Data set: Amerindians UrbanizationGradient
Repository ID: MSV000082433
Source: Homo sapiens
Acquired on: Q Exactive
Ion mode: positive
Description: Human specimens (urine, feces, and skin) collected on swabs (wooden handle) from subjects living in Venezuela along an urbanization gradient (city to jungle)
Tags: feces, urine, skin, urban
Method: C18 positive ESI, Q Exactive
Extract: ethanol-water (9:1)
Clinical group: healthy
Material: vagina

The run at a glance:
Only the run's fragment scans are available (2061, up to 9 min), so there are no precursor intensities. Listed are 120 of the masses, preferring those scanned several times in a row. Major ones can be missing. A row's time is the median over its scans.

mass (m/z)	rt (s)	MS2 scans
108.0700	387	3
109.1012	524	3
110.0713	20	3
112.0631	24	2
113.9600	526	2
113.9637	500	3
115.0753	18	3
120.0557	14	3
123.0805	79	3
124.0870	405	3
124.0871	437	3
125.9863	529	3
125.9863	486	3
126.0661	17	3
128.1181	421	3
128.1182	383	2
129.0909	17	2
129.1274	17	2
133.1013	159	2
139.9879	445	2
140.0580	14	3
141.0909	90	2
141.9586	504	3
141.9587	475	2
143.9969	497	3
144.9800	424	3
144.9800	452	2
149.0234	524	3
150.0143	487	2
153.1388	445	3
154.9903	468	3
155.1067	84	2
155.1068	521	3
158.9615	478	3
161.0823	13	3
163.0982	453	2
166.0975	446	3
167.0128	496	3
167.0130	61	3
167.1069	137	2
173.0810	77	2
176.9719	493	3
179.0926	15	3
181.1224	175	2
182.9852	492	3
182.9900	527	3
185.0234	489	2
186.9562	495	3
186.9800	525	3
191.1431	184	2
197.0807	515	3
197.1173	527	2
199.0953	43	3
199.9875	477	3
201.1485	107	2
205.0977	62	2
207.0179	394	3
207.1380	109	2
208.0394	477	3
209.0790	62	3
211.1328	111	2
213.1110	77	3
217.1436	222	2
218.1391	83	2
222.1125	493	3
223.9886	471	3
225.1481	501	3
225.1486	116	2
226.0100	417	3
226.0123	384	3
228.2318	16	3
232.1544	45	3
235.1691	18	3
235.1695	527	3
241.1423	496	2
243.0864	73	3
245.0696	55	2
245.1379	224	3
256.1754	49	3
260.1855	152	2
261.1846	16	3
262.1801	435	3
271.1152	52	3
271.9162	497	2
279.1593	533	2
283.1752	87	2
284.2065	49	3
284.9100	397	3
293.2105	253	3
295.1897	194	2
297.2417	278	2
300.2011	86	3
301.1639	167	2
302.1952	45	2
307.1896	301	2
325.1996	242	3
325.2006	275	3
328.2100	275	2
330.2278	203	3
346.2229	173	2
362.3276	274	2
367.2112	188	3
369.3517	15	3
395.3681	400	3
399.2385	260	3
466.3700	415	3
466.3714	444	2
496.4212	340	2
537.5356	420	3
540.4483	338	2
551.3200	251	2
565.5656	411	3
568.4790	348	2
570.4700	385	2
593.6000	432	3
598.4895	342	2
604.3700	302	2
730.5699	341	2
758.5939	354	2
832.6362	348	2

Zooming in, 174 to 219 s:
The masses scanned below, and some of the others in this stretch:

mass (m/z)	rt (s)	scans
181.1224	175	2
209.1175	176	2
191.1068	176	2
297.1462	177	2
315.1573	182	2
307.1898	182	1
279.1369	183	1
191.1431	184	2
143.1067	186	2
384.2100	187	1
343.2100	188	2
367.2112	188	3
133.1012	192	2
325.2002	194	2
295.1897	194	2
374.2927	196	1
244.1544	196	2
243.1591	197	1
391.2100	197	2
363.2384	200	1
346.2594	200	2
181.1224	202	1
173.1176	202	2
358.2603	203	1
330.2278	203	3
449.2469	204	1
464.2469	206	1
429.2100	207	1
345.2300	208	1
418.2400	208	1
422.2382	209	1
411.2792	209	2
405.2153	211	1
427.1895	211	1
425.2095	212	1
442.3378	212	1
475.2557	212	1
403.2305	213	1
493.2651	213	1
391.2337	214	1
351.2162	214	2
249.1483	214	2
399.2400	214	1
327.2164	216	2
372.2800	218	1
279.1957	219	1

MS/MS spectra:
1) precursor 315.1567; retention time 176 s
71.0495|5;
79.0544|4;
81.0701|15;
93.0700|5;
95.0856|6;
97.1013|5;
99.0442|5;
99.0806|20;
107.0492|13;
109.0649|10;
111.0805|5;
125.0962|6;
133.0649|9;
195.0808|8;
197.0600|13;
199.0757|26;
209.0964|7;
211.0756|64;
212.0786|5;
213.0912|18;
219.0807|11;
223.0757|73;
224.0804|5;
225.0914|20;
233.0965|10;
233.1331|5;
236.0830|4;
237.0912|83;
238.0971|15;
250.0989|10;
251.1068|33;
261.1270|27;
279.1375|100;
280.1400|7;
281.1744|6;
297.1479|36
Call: By mass alone: 111.0805 C7H11O+, 109.0649 C7H9O+, 107.0492 C7H7O+, 99.0806 C6H11O+, 97.1013 C7H13+, 95.0856 C7H11+, 93.0700 C7H9+, 81.0701 C6H9+, 71.0495 C4H7O+. No formula scored well. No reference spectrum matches.

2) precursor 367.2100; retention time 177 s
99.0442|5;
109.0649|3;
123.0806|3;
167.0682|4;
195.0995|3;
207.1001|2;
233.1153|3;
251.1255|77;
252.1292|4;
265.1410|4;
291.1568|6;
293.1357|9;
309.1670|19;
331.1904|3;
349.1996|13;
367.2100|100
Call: Likely magnesium adduct ion: MgC16H36O5Cl+.

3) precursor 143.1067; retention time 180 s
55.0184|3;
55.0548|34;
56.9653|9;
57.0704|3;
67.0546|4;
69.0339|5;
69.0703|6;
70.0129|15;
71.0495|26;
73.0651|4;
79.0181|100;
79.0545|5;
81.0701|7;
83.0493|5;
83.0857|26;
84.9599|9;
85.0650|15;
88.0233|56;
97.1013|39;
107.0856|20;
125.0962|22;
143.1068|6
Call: C8H15O2+; most likely C8H14O2 as [M+H]+. No structure assigned.
Fragment ions: 143.1068 precursor | 107.0856 C8H11+ (2 H2O lost) | 97.1013 C7H13+ (CH2O2 lost) | 85.0650 C5H9O+ (C3H6O lost) | 83.0857 C6H11+ (C2H4O2 lost) | 83.0493 C5H7O+ (C3H8O lost) | 81.0701 C6H9+ (C2H6O2 lost) | 79.0545 C6H7+ | 71.0495 C4H7O+ (C4H8O lost) | 69.0703 C5H9+ (C3H6O2 lost) | 69.0339 C4H5O+ (C4H10O lost) | 67.0546 C5H7+ (C3H8O2 lost) | 55.0548 C4H7+ (C4H8O2 lost)

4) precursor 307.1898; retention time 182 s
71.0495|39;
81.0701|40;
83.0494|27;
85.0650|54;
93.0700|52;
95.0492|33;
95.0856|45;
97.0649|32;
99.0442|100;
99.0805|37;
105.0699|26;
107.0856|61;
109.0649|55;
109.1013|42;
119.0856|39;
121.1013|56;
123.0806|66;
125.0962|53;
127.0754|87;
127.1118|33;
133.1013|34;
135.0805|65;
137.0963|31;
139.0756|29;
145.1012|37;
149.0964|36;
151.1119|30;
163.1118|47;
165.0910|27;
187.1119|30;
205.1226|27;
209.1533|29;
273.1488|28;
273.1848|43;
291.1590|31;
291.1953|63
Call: Tentative composition C18H27O4+. A better scan would help confirm this.
Fragment ions: 291.1590 C17H23O4+ (CH4 lost) | 273.1488 C17H21O3+ | 209.1533 C13H21O2+ (C5H6O2 lost) | 205.1226 C13H17O2+ | 187.1119 C13H15O+ | 165.0910 C10H13O2+ | 163.1118 C11H15O+ | 151.1119 C10H15O+ | 149.0964 C10H13O+ | 145.1012 C11H13+ | 139.0756 C8H11O2+ | 137.0963 C9H13O+ | 133.1013 C10H13+ | 127.1118 C8H15O+ | 127.0754 C7H11O2+ | 119.0856 C9H11+ | 109.1013 C8H13+ | 109.0649 C7H9O+ | 107.0856 C8H11+ | 105.0699 C8H9+ | 99.0805 C6H11O+ | 99.0442 C5H7O2+ | 97.0649 C6H9O+ | 95.0856 C7H11+ | 95.0492 C6H7O+ | 93.0700 C7H9+ | 85.0650 C5H9O+ | 83.0494 C5H7O+ | 81.0701 C6H9+ | 71.0495 C4H7O+

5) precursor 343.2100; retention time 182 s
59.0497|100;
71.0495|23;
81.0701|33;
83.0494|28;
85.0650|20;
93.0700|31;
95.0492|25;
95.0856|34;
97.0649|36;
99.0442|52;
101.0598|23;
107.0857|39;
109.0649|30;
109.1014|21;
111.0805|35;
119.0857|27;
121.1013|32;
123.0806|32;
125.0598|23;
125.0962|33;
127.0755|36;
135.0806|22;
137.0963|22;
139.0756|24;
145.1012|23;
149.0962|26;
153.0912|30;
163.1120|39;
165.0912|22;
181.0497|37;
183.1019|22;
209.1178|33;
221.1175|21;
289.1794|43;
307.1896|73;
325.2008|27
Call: C18H31O6+; most likely C18H30O6 as [M+H]+. No structure assigned.
Fragment ions: 325.2008 C18H29O5+ (H2O lost) | 307.1896 C18H27O4+ (2 H2O lost) | 289.1794 C18H25O3+ (3 H2O lost) | 209.1178 C12H17O3+ | 183.1019 C10H15O3+ | 181.0497 C9H9O4+ | 165.0912 C10H13O2+ | 163.1120 C11H15O+ | 153.0912 C9H13O2+ | 149.0962 C10H13O+ | 145.1012 C11H13+ | 139.0756 C8H11O2+ | 137.0963 C9H13O+ | 127.0755 C7H11O2+ | 125.0598 C7H9O2+ | 119.0857 C9H11+ | 111.0805 C7H11O+ | 109.1014 C8H13+ | 109.0649 C7H9O+ | 107.0857 C8H11+ | 101.0598 C5H9O2+ | 99.0442 C5H7O2+ | 97.0649 C6H9O+ | 95.0856 C7H11+ | 95.0492 C6H7O+ | 93.0700 C7H9+ | 85.0650 C5H9O+ | 83.0494 C5H7O+ | 81.0701 C6H9+ | 71.0495 C4H7O+ | 59.0497 C3H7O+

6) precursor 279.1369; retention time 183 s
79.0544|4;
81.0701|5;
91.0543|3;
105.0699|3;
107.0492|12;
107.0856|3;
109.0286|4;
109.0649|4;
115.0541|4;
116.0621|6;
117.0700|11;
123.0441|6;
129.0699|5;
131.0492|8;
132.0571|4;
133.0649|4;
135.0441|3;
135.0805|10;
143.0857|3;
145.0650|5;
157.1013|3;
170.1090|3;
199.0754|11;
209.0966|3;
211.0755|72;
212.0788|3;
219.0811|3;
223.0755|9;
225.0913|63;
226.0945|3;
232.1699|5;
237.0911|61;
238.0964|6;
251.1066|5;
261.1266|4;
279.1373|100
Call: C19H19O2+; most likely C19H18O2 as [M+H]+. No structure assigned.
Fragment ions: 279.1373 precursor | 261.1266 C19H17O+ (H2O lost) | 251.1066 C17H15O2+ (C2H4 lost) | 237.0911 C16H13O2+ (C3H6 lost) | 225.0913 C15H13O2+ (C4H6 lost) | 223.0755 C15H11O2+ (C4H8 lost) | 219.0811 C16H11O+ (C3H8O lost) | 211.0755 C14H11O2+ (C5H8 lost) | 199.0754 C13H11O2+ (C6H8 lost) | 157.1013 C12H13+ | 145.0650 C10H9O+ | 143.0857 C11H11+ | 133.0649 C9H9O+ | 131.0492 C9H7O+ | 129.0699 C10H9+ | 123.0441 C7H7O2+ | 117.0700 C9H9+ | 115.0541 C9H7+ | 109.0649 C7H9O+ | 109.0286 C6H5O2+ | 107.0856 C8H11+ | 107.0492 C7H7O+ | 105.0699 C8H9+ | 91.0543 C7H7+ | 81.0701 C6H9+ | 79.0544 C6H7+
Ranked candidates: 26% Oc1ccc2cc1Oc1ccc(cc1)CCC=CC=CC2 as [M+H]+ | 4% Oc1ccc2cc1Oc1ccc(cc1)CCC=CC(O)CC2 as [M+H-H2O]+ | 70% other

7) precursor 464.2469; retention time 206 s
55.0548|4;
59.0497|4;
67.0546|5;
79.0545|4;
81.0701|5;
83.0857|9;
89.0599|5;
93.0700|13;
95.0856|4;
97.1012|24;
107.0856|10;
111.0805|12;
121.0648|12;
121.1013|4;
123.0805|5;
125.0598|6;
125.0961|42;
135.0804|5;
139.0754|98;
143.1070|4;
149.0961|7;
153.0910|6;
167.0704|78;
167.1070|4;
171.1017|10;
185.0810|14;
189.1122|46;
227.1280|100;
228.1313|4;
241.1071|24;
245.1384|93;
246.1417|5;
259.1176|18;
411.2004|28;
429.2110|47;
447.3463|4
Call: Tentative composition C21H38NO10+.
Fragment ions: 429.2110 C21H33O9+ (H2O + NH3 lost) | 411.2004 C21H31O8+ (2 H2O + NH3 lost) | 259.1176 C12H19O6+ | 245.1384 C12H21O5+ | 241.1071 C12H17O5+ | 227.1280 C12H19O4+ | 189.1122 C9H17O4+ | 185.0810 C9H13O4+ | 171.1017 C9H15O3+ | 167.1070 C10H15O2+ | 167.0704 C9H11O3+ | 153.0910 C9H13O2+ | 149.0961 C10H13O+ | 143.1070 C8H15O2+ | 139.0754 C8H11O2+ | 125.0598 C7H9O2+ | 121.0648 C8H9O+ | 111.0805 C7H11O+ | 107.0856 C8H11+ | 97.1012 C7H13+ | 95.0856 C7H11+ | 93.0700 C7H9+ | 89.0599 C4H9O2+ | 83.0857 C6H11+ | 81.0701 C6H9+ | 67.0546 C5H7+ | 59.0497 C3H7O+ | 55.0548 C4H7+

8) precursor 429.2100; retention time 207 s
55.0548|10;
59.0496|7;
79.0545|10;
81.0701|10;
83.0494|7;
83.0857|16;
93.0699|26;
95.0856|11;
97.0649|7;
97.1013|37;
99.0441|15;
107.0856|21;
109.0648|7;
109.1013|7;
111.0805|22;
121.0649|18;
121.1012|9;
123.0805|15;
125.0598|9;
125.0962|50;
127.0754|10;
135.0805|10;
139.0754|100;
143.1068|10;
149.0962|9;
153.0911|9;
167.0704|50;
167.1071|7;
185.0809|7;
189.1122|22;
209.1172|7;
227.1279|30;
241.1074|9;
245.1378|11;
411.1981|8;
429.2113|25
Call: Ranked ion formulas (unconfirmed): C21H33O9+ 0.50; C25H33O4S+ 0.18; C19H34NaO9+ 0.08. If right, neutral C21H32O9, [M+H]+. Under C21H33O9+: peaks explained: 245.1378 C12H21O5+, 241.1074 C12H17O5+, 227.1279 C12H19O4+, 209.1172 C12H17O3+, 189.1122 C9H17O4+, 185.0809 C9H13O4+, 167.1071 C10H15O2+, 167.0704 C9H11O3+, 153.0911 C9H13O2+, 149.0962 C10H13O+, 143.1068 C8H15O2+, 139.0754 C8H11O2+, 127.0754 C7H11O2+, 125.0598 C7H9O2+, 121.0649 C8H9O+, 111.0805 C7H11O+, 109.1013 C8H13+, 109.0648 C7H9O+, 107.0856 C8H11+, 99.0441 C5H7O2+, 97.1013 C7H13+, 97.0649 C6H9O+, 95.0856 C7H11+, 93.0699 C7H9+, 83.0857 C6H11+, 83.0494 C5H7O+, 81.0701 C6H9+, 79.0545 C6H7+, 59.0496 C3H7O+, 55.0548 C4H7+. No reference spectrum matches.

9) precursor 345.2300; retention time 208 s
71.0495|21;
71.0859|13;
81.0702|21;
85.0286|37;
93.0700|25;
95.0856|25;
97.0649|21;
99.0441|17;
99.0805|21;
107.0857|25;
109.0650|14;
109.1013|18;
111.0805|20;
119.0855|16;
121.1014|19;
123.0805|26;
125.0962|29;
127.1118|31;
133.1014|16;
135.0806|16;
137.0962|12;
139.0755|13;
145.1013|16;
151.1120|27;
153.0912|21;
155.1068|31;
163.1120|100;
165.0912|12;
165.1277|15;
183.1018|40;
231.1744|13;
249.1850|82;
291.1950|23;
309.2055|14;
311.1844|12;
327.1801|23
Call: By mass alone: 165.1277 C11H17O+, 155.1068 C9H15O2+, 151.1120 C10H15O+, 145.1013 C11H13+, 137.0962 C9H13O+, 133.1014 C10H13+, 127.1118 C8H15O+, 119.0855 C9H11+, 111.0805 C7H11O+, 109.1013 C8H13+, 109.0650 C7H9O+, 107.0857 C8H11+, 99.0805 C6H11O+, 99.0441 C5H7O2+, 97.0649 C6H9O+, 95.0856 C7H11+, 93.0700 C7H9+, 85.0286 C4H5O2+, 81.0702 C6H9+, 71.0859 C5H11+, 71.0495 C4H7O+. No formula scored well. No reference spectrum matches.

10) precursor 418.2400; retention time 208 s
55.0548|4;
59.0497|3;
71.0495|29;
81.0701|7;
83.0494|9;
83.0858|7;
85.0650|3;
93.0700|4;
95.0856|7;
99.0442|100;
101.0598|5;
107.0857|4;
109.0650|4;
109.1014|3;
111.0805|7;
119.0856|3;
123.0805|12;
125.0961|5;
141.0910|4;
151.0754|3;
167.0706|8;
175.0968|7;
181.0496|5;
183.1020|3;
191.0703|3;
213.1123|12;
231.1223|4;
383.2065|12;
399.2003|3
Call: By mass alone: 111.0805 C7H11O+, 101.0598 C5H9O2+, 99.0442 C5H7O2+, 95.0856 C7H11+, 83.0858 C6H11+, 83.0494 C5H7O+, 81.0701 C6H9+, 71.0495 C4H7O+. Ranked ion formulas (unconfirmed): C18H37NNaO8+ 0.08. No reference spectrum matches.

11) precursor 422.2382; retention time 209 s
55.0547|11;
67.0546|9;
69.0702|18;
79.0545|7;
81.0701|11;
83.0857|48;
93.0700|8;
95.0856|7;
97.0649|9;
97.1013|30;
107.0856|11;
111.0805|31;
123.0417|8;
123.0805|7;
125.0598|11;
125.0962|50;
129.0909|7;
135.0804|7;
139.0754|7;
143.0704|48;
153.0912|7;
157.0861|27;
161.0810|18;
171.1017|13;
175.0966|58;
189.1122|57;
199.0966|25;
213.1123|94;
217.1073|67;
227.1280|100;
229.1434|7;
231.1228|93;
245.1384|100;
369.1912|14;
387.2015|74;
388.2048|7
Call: Tentative composition C19H36NO9+.
Fragment ions: 387.2015 C19H31O8+ (H2O + NH3 lost) | 369.1912 C19H29O7+ (2 H2O + NH3 lost) | 245.1384 C12H21O5+ | 231.1228 C11H19O5+ | 229.1434 C12H21O4+ | 227.1280 C12H19O4+ | 217.1073 C10H17O5+ | 213.1123 C11H17O4+ | 199.0966 C10H15O4+ | 189.1122 C9H17O4+ | 175.0966 C8H15O4+ | 171.1017 C9H15O3+ | 161.0810 C7H13O4+ | 157.0861 C8H13O3+ | 153.0912 C9H13O2+ | 143.0704 C7H11O3+ | 139.0754 C8H11O2+ | 129.0909 C7H13O2+ | 125.0598 C7H9O2+ | 111.0805 C7H11O+ | 107.0856 C8H11+ | 97.1013 C7H13+ | 97.0649 C6H9O+ | 95.0856 C7H11+ | 93.0700 C7H9+ | 83.0857 C6H11+ | 81.0701 C6H9+ | 79.0545 C6H7+ | 69.0702 C5H9+ | 67.0546 C5H7+ | 55.0547 C4H7+

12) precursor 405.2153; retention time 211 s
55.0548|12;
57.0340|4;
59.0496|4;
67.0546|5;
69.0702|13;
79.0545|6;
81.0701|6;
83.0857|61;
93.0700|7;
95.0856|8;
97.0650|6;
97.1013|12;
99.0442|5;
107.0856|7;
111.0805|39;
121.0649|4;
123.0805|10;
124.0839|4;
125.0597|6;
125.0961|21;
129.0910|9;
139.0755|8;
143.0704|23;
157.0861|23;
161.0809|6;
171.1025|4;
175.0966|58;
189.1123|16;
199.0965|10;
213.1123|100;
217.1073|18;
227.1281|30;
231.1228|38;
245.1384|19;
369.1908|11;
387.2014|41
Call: By mass alone: 157.0861 C8H13O3+, 143.0704 C7H11O3+, 129.0910 C7H13O2+, 125.0597 C7H9O2+, 111.0805 C7H11O+, 107.0856 C8H11+, 99.0442 C5H7O2+, 97.1013 C7H13+, 97.0650 C6H9O+, 95.0856 C7H11+, 93.0700 C7H9+, 83.0857 C6H11+, 81.0701 C6H9+, 79.0545 C6H7+, 69.0702 C5H9+, 55.0548 C4H7+. Ranked ion formulas (unconfirmed): C19H34ClN2O5+ 0.16; C23H30N2NaO3+ 0.09. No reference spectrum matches.

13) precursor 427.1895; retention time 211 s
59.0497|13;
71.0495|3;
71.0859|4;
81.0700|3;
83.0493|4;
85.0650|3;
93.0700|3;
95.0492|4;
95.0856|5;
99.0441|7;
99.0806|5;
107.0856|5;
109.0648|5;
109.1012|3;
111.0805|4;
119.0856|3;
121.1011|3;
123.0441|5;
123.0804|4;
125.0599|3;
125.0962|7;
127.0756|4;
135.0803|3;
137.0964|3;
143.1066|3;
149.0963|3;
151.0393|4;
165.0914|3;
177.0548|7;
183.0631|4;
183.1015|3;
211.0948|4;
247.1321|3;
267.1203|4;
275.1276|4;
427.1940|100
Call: By mass alone: 149.0963 C10H13O+, 137.0964 C9H13O+, 127.0756 C7H11O2+, 125.0599 C7H9O2+, 123.0441 C7H7O2+, 119.0856 C9H11+, 111.0805 C7H11O+, 109.1012 C8H13+, 109.0648 C7H9O+, 107.0856 C8H11+, 99.0806 C6H11O+, 99.0441 C5H7O2+, 95.0856 C7H11+, 95.0492 C6H7O+, 93.0700 C7H9+, 85.0650 C5H9O+, 83.0493 C5H7O+, 81.0700 C6H9+, 71.0859 C5H11+, 71.0495 C4H7O+, 59.0497 C3H7O+. No formula scored well. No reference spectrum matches.

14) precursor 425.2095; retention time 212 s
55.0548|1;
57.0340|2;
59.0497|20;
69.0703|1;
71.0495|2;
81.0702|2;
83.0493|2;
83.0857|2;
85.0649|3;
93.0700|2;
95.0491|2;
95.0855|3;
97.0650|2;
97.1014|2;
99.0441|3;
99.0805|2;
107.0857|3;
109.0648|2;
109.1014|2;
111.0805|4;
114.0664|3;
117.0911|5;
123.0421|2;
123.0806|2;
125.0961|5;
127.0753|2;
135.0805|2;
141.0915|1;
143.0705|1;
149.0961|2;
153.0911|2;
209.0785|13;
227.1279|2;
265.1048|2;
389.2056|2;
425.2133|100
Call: By mass alone: 149.0961 C10H13O+, 143.0705 C7H11O3+, 141.0915 C8H13O2+, 117.0911 C6H13O2+, 114.0664 C4H8N3O+, 111.0805 C7H11O+, 109.1014 C8H13+, 109.0648 C7H9O+, 107.0857 C8H11+, 99.0805 C6H11O+, 99.0441 C5H7O2+, 97.1014 C7H13+, 97.0650 C6H9O+, 95.0855 C7H11+, 95.0491 C6H7O+, 93.0700 C7H9+, 85.0649 C5H9O+, 83.0857 C6H11+, 83.0493 C5H7O+, 81.0702 C6H9+, 71.0495 C4H7O+, 69.0703 C5H9+, 59.0497 C3H7O+, 57.0340 C3H5O+, 55.0548 C4H7+. No formula scored well. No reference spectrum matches.

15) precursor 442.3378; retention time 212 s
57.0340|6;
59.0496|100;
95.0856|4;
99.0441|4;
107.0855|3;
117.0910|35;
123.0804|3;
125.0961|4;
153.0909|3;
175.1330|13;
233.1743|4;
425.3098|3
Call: Likely PPG (7), CC(O)COC(C)COC(C)COC(C)COC(C)COC(C)COC(C)CO (C21H44O8, [M+NH4]+). Class: Organooxygen compounds.
Fragment ions: 175.1330 C9H19O3+ | 117.0910 C6H13O2+ | 59.0496 C3H7O+ | 57.0340 C3H5O+
Ranked candidates for C21H44O8 [M+NH4]+: 71% PPG (7), CC(O)COC(C)COC(C)COC(C)COC(C)COC(C)COC(C)CO | 5% CC(O)COCC(C)OCC(C)OCC(C)OCC(C)OCC(C)OCC(C)O | 24% other

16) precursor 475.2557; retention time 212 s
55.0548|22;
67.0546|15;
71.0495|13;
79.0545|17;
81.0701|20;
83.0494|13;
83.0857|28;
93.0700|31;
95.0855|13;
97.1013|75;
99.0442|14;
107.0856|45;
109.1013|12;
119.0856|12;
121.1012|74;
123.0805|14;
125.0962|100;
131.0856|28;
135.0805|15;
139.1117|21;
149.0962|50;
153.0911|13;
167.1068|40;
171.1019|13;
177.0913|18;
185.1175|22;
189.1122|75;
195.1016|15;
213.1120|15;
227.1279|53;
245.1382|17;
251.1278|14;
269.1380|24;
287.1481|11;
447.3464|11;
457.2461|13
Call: Mass differences fit H2O to 457.2461. Ranked ion formulas (unconfirmed): C23H39O10+ 0.54; C24H35N4O6+ 0.15. Under C23H39O10+: peaks explained: 287.1481 C14H23O6+, 269.1380 C14H21O5+, 251.1278 C14H19O4+, 245.1382 C12H21O5+, 227.1279 C12H19O4+, 213.1120 C11H17O4+, 195.1016 C11H15O3+, 189.1122 C9H17O4+, 185.1175 C10H17O3+, 177.0913 C11H13O2+, 171.1019 C9H15O3+, 167.1068 C10H15O2+, 153.0911 C9H13O2+, 149.0962 C10H13O+, 139.1117 C9H15O+, 131.0856 C10H11+, 119.0856 C9H11+, 109.1013 C8H13+, 107.0856 C8H11+, 99.0442 C5H7O2+, 97.1013 C7H13+, 95.0855 C7H11+, 93.0700 C7H9+, 83.0857 C6H11+, 83.0494 C5H7O+, 81.0701 C6H9+, 79.0545 C6H7+, 71.0495 C4H7O+, 67.0546 C5H7+, 55.0548 C4H7+. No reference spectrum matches.

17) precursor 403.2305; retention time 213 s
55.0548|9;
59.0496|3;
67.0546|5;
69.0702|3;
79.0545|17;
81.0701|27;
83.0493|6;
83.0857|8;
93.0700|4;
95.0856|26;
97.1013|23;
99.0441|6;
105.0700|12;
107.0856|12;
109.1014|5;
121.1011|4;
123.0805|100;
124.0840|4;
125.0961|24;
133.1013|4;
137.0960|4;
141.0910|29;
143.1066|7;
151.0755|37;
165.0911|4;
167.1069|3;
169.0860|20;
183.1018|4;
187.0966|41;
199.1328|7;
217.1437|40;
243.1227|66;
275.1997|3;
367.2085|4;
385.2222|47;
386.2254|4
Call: By mass alone: 141.0910 C8H13O2+, 107.0856 C8H11+, 105.0700 C8H9+, 99.0441 C5H7O2+, 97.1013 C7H13+, 95.0856 C7H11+, 83.0857 C6H11+, 83.0493 C5H7O+, 81.0701 C6H9+, 79.0545 C6H7+, 67.0546 C5H7+, 55.0548 C4H7+. No formula scored well. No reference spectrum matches.

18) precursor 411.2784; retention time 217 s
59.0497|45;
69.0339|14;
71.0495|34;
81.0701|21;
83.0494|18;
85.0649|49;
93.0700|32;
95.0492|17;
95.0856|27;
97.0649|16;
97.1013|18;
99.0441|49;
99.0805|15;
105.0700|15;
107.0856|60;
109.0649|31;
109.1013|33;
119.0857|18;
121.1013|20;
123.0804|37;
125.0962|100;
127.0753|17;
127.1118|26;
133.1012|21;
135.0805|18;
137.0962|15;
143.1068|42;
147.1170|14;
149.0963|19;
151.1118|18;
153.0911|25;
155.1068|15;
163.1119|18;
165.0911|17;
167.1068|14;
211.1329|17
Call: By mass alone: 163.1119 C11H15O+, 155.1068 C9H15O2+, 151.1118 C10H15O+, 149.0963 C10H13O+, 147.1170 C11H15+, 143.1068 C8H15O2+, 137.0962 C9H13O+, 133.1012 C10H13+, 127.1118 C8H15O+, 127.0753 C7H11O2+, 119.0857 C9H11+, 109.1013 C8H13+, 109.0649 C7H9O+, 107.0856 C8H11+, 105.0700 C8H9+, 99.0805 C6H11O+, 99.0441 C5H7O2+, 97.1013 C7H13+, 97.0649 C6H9O+, 95.0856 C7H11+, 95.0492 C6H7O+, 93.0700 C7H9+, 85.0649 C5H9O+, 83.0494 C5H7O+, 81.0701 C6H9+, 71.0495 C4H7O+, 69.0339 C4H5O+, 59.0497 C3H7O+. No formula scored well. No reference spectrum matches.

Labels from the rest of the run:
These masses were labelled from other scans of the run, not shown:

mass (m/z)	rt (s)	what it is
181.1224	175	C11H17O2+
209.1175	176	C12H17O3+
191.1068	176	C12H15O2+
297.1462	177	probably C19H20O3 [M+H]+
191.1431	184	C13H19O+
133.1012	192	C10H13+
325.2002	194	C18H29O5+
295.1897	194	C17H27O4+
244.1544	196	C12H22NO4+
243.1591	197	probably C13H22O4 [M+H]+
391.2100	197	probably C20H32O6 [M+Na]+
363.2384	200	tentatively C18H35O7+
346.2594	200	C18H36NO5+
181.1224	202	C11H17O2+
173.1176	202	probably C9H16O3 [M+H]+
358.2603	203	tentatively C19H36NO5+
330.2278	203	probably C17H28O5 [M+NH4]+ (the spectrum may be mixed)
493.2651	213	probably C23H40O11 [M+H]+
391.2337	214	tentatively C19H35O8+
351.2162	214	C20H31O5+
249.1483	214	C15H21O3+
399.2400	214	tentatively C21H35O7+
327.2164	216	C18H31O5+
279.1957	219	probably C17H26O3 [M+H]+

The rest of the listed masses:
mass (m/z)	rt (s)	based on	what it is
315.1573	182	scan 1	unknown
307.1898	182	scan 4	tentatively C18H27O4+
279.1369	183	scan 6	probably C19H18O2 [M+H]+
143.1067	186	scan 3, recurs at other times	probably C8H14O2 [M+H]+ (perhaps background, or a peak's tail)
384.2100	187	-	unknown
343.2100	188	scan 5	probably C18H30O6 [M+H]+
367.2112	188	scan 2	probably a magnesium adduct ion
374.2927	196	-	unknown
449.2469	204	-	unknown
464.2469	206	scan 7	tentatively C21H38NO10+
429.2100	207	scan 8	unknown
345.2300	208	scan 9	unknown
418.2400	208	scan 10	unknown
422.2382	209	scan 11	tentatively C19H36NO9+
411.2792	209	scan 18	unknown
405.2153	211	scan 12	unknown
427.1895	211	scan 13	unknown
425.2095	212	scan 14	unknown
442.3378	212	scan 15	likely PPG (7), C21H44O8 [M+NH4]+, usually a lab contaminant
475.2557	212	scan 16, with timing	probably [M+H-H2O]+ of the molecule that gives 493.2651 (C23H40O11)
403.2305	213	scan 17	unknown
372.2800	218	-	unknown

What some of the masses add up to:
- At 213 s, 2 masses probably come from one molecule, C23H40O11: 493.2651 [M+H]+ and 475.2557 [M+H-H2O]+.